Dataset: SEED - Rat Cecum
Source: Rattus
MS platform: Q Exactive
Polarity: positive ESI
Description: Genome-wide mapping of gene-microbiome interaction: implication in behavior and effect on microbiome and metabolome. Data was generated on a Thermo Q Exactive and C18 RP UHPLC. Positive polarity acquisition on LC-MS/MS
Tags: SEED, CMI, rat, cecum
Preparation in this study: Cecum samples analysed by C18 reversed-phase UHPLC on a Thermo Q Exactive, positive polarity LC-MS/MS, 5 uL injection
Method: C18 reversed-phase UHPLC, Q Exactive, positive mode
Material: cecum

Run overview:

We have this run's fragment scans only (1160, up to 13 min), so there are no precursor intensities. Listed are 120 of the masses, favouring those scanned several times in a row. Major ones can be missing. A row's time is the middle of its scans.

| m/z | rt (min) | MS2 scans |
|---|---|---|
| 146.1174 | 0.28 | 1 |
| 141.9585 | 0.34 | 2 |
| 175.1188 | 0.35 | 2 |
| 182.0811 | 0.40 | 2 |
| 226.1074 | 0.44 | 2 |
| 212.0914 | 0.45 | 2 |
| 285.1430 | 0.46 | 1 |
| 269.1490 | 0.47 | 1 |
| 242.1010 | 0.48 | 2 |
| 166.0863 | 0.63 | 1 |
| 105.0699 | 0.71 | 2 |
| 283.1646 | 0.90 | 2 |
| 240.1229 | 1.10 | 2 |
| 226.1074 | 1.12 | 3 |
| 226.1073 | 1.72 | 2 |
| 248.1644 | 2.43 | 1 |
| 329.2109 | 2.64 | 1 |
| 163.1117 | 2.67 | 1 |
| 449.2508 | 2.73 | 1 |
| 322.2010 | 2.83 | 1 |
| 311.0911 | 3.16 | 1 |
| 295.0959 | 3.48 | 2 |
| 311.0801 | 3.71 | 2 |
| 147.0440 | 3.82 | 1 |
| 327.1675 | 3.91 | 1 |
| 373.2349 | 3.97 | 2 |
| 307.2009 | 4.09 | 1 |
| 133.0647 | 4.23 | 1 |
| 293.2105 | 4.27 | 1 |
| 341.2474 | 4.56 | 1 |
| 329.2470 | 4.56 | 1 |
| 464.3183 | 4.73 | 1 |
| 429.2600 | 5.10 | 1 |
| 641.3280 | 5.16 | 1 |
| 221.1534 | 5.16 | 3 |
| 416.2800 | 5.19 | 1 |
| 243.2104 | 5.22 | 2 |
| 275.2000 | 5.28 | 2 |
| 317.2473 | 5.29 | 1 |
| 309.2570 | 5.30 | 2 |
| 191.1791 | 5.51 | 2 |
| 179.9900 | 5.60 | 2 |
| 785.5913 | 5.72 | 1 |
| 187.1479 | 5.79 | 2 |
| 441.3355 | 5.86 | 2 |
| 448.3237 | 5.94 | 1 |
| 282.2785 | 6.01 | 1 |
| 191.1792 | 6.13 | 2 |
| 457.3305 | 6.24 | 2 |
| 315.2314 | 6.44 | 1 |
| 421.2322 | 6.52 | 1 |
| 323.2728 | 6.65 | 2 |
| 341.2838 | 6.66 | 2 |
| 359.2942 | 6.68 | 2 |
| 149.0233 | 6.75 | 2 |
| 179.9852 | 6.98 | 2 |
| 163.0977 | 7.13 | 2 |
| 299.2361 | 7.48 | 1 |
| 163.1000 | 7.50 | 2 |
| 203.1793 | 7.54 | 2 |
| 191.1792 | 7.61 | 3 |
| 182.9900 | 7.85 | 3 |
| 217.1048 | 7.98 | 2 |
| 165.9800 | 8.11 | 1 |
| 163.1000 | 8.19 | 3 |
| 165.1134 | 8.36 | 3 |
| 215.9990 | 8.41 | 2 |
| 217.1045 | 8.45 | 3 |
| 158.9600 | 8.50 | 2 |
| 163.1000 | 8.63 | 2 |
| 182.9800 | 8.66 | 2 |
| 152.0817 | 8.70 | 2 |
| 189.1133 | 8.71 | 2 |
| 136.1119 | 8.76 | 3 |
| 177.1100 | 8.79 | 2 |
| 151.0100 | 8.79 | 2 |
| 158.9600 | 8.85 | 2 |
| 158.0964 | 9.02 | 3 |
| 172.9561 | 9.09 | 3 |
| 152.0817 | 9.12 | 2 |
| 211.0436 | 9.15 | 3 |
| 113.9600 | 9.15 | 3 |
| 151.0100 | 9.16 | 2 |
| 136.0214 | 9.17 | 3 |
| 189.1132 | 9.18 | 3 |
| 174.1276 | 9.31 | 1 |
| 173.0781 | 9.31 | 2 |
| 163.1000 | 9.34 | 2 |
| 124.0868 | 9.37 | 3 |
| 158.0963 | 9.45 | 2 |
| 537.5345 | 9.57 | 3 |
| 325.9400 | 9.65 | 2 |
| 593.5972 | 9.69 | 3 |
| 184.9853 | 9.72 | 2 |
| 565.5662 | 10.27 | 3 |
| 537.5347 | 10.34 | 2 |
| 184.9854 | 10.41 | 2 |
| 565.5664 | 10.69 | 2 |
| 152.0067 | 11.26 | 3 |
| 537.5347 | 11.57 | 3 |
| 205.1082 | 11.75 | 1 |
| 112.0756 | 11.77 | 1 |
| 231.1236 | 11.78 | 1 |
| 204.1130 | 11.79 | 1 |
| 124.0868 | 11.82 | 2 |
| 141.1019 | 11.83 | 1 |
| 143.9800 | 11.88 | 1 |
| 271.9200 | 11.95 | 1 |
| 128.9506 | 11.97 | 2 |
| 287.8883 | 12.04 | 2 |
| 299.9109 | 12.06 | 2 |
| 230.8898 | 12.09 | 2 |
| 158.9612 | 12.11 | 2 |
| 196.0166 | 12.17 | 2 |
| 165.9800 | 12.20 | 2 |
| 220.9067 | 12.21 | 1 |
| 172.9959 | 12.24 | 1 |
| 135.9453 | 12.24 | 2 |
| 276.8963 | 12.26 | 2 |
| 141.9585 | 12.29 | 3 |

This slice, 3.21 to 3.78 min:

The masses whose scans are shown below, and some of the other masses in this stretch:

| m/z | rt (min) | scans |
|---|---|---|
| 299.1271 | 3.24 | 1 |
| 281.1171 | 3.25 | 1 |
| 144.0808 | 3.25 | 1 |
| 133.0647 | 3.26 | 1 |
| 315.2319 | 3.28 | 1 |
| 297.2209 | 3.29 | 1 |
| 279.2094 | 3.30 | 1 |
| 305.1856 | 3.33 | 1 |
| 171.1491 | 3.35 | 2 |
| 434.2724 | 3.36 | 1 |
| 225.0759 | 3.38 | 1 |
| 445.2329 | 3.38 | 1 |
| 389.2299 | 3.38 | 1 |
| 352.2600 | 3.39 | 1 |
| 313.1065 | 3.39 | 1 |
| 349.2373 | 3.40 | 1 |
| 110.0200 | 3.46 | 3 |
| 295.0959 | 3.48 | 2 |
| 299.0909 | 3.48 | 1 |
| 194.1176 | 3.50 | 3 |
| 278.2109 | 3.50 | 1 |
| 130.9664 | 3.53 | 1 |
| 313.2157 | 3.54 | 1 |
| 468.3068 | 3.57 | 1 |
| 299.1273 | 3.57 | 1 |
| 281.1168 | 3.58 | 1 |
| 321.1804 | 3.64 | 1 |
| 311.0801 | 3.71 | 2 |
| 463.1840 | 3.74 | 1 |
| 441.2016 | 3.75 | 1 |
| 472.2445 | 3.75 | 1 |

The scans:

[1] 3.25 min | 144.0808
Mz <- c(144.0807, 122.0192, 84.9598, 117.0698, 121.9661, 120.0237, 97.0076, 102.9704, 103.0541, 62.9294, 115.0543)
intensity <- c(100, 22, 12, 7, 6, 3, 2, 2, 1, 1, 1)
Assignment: The ion is C10H10N+. May be an in-source fragment.

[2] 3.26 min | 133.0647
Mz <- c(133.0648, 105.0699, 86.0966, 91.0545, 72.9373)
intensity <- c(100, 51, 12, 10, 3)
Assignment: Losses from the precursor: CO to 105.0699, C2H2O to 91.0545. Low-mass fragments fit 105.0699 C8H9+, 91.0545 C7H7+, 86.0966 C5H12N+.

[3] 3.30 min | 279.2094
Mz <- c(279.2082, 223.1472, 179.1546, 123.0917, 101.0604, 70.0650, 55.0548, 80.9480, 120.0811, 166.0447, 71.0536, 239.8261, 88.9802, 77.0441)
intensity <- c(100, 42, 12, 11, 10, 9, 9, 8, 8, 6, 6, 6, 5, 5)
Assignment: Losses from the precursor: C4H8 to 223.1472. Low-mass fragments fit 70.0650 C4H8N+, 55.0548 C4H7+.

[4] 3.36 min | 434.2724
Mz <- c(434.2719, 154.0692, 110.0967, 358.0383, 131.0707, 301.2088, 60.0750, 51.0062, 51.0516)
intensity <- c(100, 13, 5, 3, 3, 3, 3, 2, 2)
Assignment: Low-mass fragments fit 131.0707 C6H11O3+, 110.0967 C7H12N+.

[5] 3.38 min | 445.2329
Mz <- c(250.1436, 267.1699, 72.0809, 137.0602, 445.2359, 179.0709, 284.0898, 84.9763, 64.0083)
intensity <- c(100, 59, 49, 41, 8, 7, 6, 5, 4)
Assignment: [M+H]+ of C24H32N2O6; best candidate, uncertain: JBIR-94, COc1cc(CCC(=O)NCCCCNC(=O)CCc2ccc(O)c(OC)c2)ccc1O. (p = 0.69).
Ranked candidates for C24H32N2O6 [M+H]+:
- JBIR-94, COc1cc(CCC(=O)NCCCCNC(=O)CCc2ccc(O)c(OC)c2)ccc1O (69%)
- something else (31%)
Peak assignments:
- 72.0809 = C4H10N+
- 137.0602 = C8H9O2+
- 179.0709 = C10H11O3+
- 250.1436 = C14H20NO3+ (loss of C10H13NO3)
- 267.1699 = C14H23N2O3+ (loss of C10H10O3)
- 445.2359 = precursor

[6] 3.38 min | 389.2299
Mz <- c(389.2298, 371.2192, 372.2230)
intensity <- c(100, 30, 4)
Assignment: [M+Na]+ of C21H34O5; best candidate, uncertain: Arbaprostil, CCCCCC(C)(O)C=CC1C(O)CC(=O)C1CC=CCCCC(=O)O. (p = 0.65). Class: Fatty Acyls.
Ranked candidates for C21H34O5 [M+Na]+:
- Arbaprostil, CCCCCC(C)(O)C=CC1C(O)CC(=O)C1CC=CCCCC(=O)O (65%)
- Prostaglandin E2 methyl ester, CCCCCC(O)C=CC1C(O)CC(=O)C1CC=CCCCC(=O)OC (4%)
- CCCCCC(O)C=CC1C(CCCCCCC(=O)O)=C(C=O)CC1O (3%)
- something else (28%)
Peak assignments:
- 371.2192 = C21H32NaO4+ (loss of H2O)
- 389.2298 = precursor

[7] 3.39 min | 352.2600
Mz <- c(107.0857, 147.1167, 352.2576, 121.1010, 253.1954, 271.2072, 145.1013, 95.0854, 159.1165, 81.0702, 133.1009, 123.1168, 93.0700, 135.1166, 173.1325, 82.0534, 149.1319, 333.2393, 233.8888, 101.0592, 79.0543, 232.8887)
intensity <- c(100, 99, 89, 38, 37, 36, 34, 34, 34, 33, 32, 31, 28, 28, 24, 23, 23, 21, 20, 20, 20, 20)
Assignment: Low-mass fragments fit 173.1325 C13H17+, 159.1165 C12H15+, 149.1319 C11H17+, 147.1167 C11H15+, 145.1013 C11H13+, 135.1166 C10H15+, 133.1009 C10H13+, 123.1168 C9H15+, 121.1010 C9H13+, 107.0857 C8H11+, 95.0854 C7H11+, 93.0700 C7H9+, 81.0702 C6H9+, 79.0543 C6H7+.

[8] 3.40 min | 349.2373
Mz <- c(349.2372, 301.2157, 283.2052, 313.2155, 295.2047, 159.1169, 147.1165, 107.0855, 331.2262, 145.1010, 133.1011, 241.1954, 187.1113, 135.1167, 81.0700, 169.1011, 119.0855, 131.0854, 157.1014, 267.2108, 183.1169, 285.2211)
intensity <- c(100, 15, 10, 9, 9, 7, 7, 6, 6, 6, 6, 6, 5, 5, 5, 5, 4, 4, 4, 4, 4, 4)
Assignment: [M+H]+ of C21H32O4; best candidate, uncertain: Alfadolone, CC12CC(=O)C3C(CCC4CC(O)CCC43C)C1CCC2C(=O)CO. (p = 0.61). Class: Steroids and steroid derivatives.
Ranked candidates for C21H32O4 [M+H]+:
- Alfadolone, CC12CC(=O)C3C(CCC4CC(O)CCC43C)C1CCC2C(=O)CO (61%)
- CC(=O)C1(O)CCC2C3CCC4CC(O)CCC4(C)C3C(=O)CC21C (7%)
- CC12CCCCC1CCC1C2C2CC3(C(O)O2)C(C(=O)CO)CCC13 (5%)
- CC12CCC(O)CC1CCC1C2C(=O)CC2(C)C1CCC(=O)C2(C)O (4%)
- something else (23%)
Peak assignments:
- 81.0700 = C6H9+
- 107.0855 = C8H11+
- 119.0855 = C9H11+
- 131.0854 = C10H11+
- 133.1011 = C10H13+
- 135.1167 = C10H15+
- 145.1010 = C11H13+
- 147.1165 = C11H15+
- 157.1014 = C12H13+ (loss of C9H20O4)
- 159.1169 = C12H15+ (loss of C9H18O4)
- 169.1011 = C13H13+
- 183.1169 = C14H15+
- 187.1113 = C13H15O+ (loss of C8H18O3)
- 241.1954 = C18H25+ (loss of C3H8O4)
- 267.2108 = C20H27+
- 283.2052 = C20H27O+
- 285.2211 = C20H29O+ (loss of CH2O2 + H2O)
- 295.2047 = C21H27O+ (loss of 3 H2O)
- 301.2157 = C20H29O2+ (loss of CH4O2)
- 313.2155 = C21H29O2+ (loss of 2 H2O)
- 331.2262 = C21H31O3+ (loss of H2O)
- 349.2372 = precursor

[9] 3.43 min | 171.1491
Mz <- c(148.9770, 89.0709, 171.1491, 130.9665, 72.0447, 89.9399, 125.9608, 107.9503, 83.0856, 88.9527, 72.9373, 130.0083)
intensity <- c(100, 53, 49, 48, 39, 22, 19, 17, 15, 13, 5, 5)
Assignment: Best ion formula, uncertain: C9H19N2O+. Some main peaks are unassigned, so the spectrum may be mixed.

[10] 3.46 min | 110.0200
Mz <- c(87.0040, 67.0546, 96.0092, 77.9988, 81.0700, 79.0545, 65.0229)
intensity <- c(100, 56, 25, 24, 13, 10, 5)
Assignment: Likely inorganic or metal-containing ion. A better scan would help confirm this. (p = 0.90)

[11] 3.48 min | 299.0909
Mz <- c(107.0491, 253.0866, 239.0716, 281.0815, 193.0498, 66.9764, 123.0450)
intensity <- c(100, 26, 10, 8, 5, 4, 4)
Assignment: Ion C17H15O5+, likely [M+H]+ of C17H14O5; structure open. (p = 0.85).
Ranked candidates for C17H14O5 [M+H]+:
- O=C1C=C(c2ccc(O)cc2O)C(Cc2ccc(O)cc2)O1 (49%)
- O=C(O)C=C1c2ccc(O)cc2OC1Cc1ccc(O)cc1 (4%)
- O=C1OC(Cc2ccc(O)cc2)C(c2ccc(O)cc2)=C1O (3%)
- something else (44%)
Peak assignments:
- 107.0491 = C7H7O+ (loss of C10H8O4)
- 193.0498 = C10H9O4+ (loss of C7H6O)
- 253.0866 = C16H13O3+ (loss of CH2O2)
- 281.0815 = C17H13O4+ (loss of H2O)

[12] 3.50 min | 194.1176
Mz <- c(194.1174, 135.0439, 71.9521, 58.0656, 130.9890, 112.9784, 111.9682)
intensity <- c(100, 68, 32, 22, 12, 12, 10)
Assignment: Ion C11H16NO2+, likely [M]+ of C11H16NO2; structure open. (p = 0.81).
Ranked candidates for C11H16NO2 [M]+:
- (4-carboxyphenyl)methyl-trimethylazanium, C[N+](C)(C)Cc1ccc(C(=O)O)cc1 (48%)
- (3-carboxyphenyl)methyl-trimethylazanium, C[N+](C)(C)Cc1cccc(C(=O)O)c1 (3%)
- something else (49%)
Peak assignments:
- 58.0656 = C3H8N+ (loss of C8H8O2)
- 135.0439 = C8H7O2+ (loss of C3H9N)
- 194.1174 = precursor

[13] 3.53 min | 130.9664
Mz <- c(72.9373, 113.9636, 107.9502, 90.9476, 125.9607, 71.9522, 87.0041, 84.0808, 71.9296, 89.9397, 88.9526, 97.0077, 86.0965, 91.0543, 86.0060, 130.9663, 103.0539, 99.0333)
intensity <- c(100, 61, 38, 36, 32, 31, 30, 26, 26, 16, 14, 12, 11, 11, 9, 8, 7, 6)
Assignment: Likely inorganic or metal-containing ion. (p = 0.80)

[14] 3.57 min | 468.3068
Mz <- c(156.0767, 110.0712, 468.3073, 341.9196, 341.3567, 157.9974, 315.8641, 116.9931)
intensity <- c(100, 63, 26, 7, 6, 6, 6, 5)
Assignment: Best ion formula, uncertain: C24H42N3O6+. (p = 0.81).
Ranked candidates for C24H41N3O6 [M+H]+:
- CCCCCCCCC1OOC(CCCCCCCC(=O)NC(Cc2cnc[nH]2)C(=O)O)O1 (in silico) (11%)
- something else (89%)
Peak assignments:
- 110.0712 = C5H8N3+
- 116.9931 = C2HN2O4+
- 156.0767 = C6H10N3O2+
- 468.3073 = precursor

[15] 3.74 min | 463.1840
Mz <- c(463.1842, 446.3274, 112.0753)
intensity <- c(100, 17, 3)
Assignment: The ion is C24H28N2NaO6+. This ion alone may not settle the call.

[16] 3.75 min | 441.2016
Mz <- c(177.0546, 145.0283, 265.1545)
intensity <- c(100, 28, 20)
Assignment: Tentative: Diferuloyl putrescine (C24H28N2O6, [M+H]+), COc1cc(C=CC(=O)NCCCCNC(=O)C=Cc2ccc(O)c(OC)c2)ccc1O, or a close isomer.
Peak assignments:
- 145.0283 = C9H5O2+
- 177.0546 = C10H9O3+
- 265.1545 = C14H21N2O3+ (loss of C10H8O3)

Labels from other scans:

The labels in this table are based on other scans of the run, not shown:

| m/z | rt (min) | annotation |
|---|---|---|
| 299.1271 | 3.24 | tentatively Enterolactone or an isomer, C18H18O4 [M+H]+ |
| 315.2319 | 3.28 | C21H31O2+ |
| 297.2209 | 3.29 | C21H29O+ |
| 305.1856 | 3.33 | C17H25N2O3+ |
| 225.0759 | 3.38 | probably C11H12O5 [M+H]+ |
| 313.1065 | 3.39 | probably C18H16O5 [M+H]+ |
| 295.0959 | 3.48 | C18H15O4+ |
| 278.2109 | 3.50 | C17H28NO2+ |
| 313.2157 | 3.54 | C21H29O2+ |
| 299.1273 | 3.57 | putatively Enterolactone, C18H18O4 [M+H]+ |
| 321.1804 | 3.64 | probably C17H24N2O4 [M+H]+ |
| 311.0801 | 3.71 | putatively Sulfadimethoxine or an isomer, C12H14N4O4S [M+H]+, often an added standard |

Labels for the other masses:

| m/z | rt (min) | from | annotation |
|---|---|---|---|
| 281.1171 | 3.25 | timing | probably [M+H-H2O]+ of the molecule that gives 299.1271 (tentatively Enterolactone or an isomer) |
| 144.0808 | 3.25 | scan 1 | probably C10H10N+ |
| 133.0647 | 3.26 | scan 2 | not assigned |
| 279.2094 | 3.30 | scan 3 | not assigned |
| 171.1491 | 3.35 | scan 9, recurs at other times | tentatively C9H19N2O+ (the spectrum may be mixed) (perhaps background, or a peak's tail) |
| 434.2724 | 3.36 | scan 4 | not assigned |
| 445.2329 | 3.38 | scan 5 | tentatively JBIR-94, C24H32N2O6 [M+H]+ |
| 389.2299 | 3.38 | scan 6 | tentatively Arbaprostil, C21H34O5 [M+Na]+ |
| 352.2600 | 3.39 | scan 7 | not assigned |
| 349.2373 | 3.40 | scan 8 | tentatively Alfadolone, C21H32O4 [M+H]+ |
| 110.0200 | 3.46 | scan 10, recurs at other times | probably an inorganic or metal-containing ion (perhaps background, or a peak's tail) |
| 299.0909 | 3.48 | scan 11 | probably C17H14O5 [M+H]+ |
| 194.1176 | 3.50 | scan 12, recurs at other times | probably C11H16NO2 [M]+ (perhaps background, or a peak's tail) |
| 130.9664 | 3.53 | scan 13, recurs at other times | probably an inorganic or metal-containing ion (perhaps background, or a peak's tail) |
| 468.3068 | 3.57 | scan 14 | tentatively C24H42N3O6+ |
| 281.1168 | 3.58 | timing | probably [M+H-H2O]+ of the molecule that gives 299.1273 (putatively Enterolactone) |
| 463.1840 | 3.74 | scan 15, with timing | probably [M+Na]+ of the molecule that gives 441.2016 (tentatively Diferuloyl putrescine or an isomer) |
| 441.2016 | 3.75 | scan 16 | tentatively Diferuloyl putrescine or an isomer, C24H28N2O6 [M+H]+ |
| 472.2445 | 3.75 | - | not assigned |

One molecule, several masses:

- At 3.24 min, 2 masses probably come from one molecule, tentatively Enterolactone or an isomer (C18H18O4): 299.1271 [M+H]+ and 281.1171 [M+H-H2O]+.
- At 3.57 min, 2 masses probably come from one molecule, putatively Enterolactone (C18H18O4): 299.1273 [M+H]+ and 281.1168 [M+H-H2O]+.
- At 3.75 min, 2 masses probably come from one molecule, tentatively Diferuloyl putrescine or an isomer (C24H28N2O6): 441.2016 [M+H]+ and 463.1840 [M+Na]+.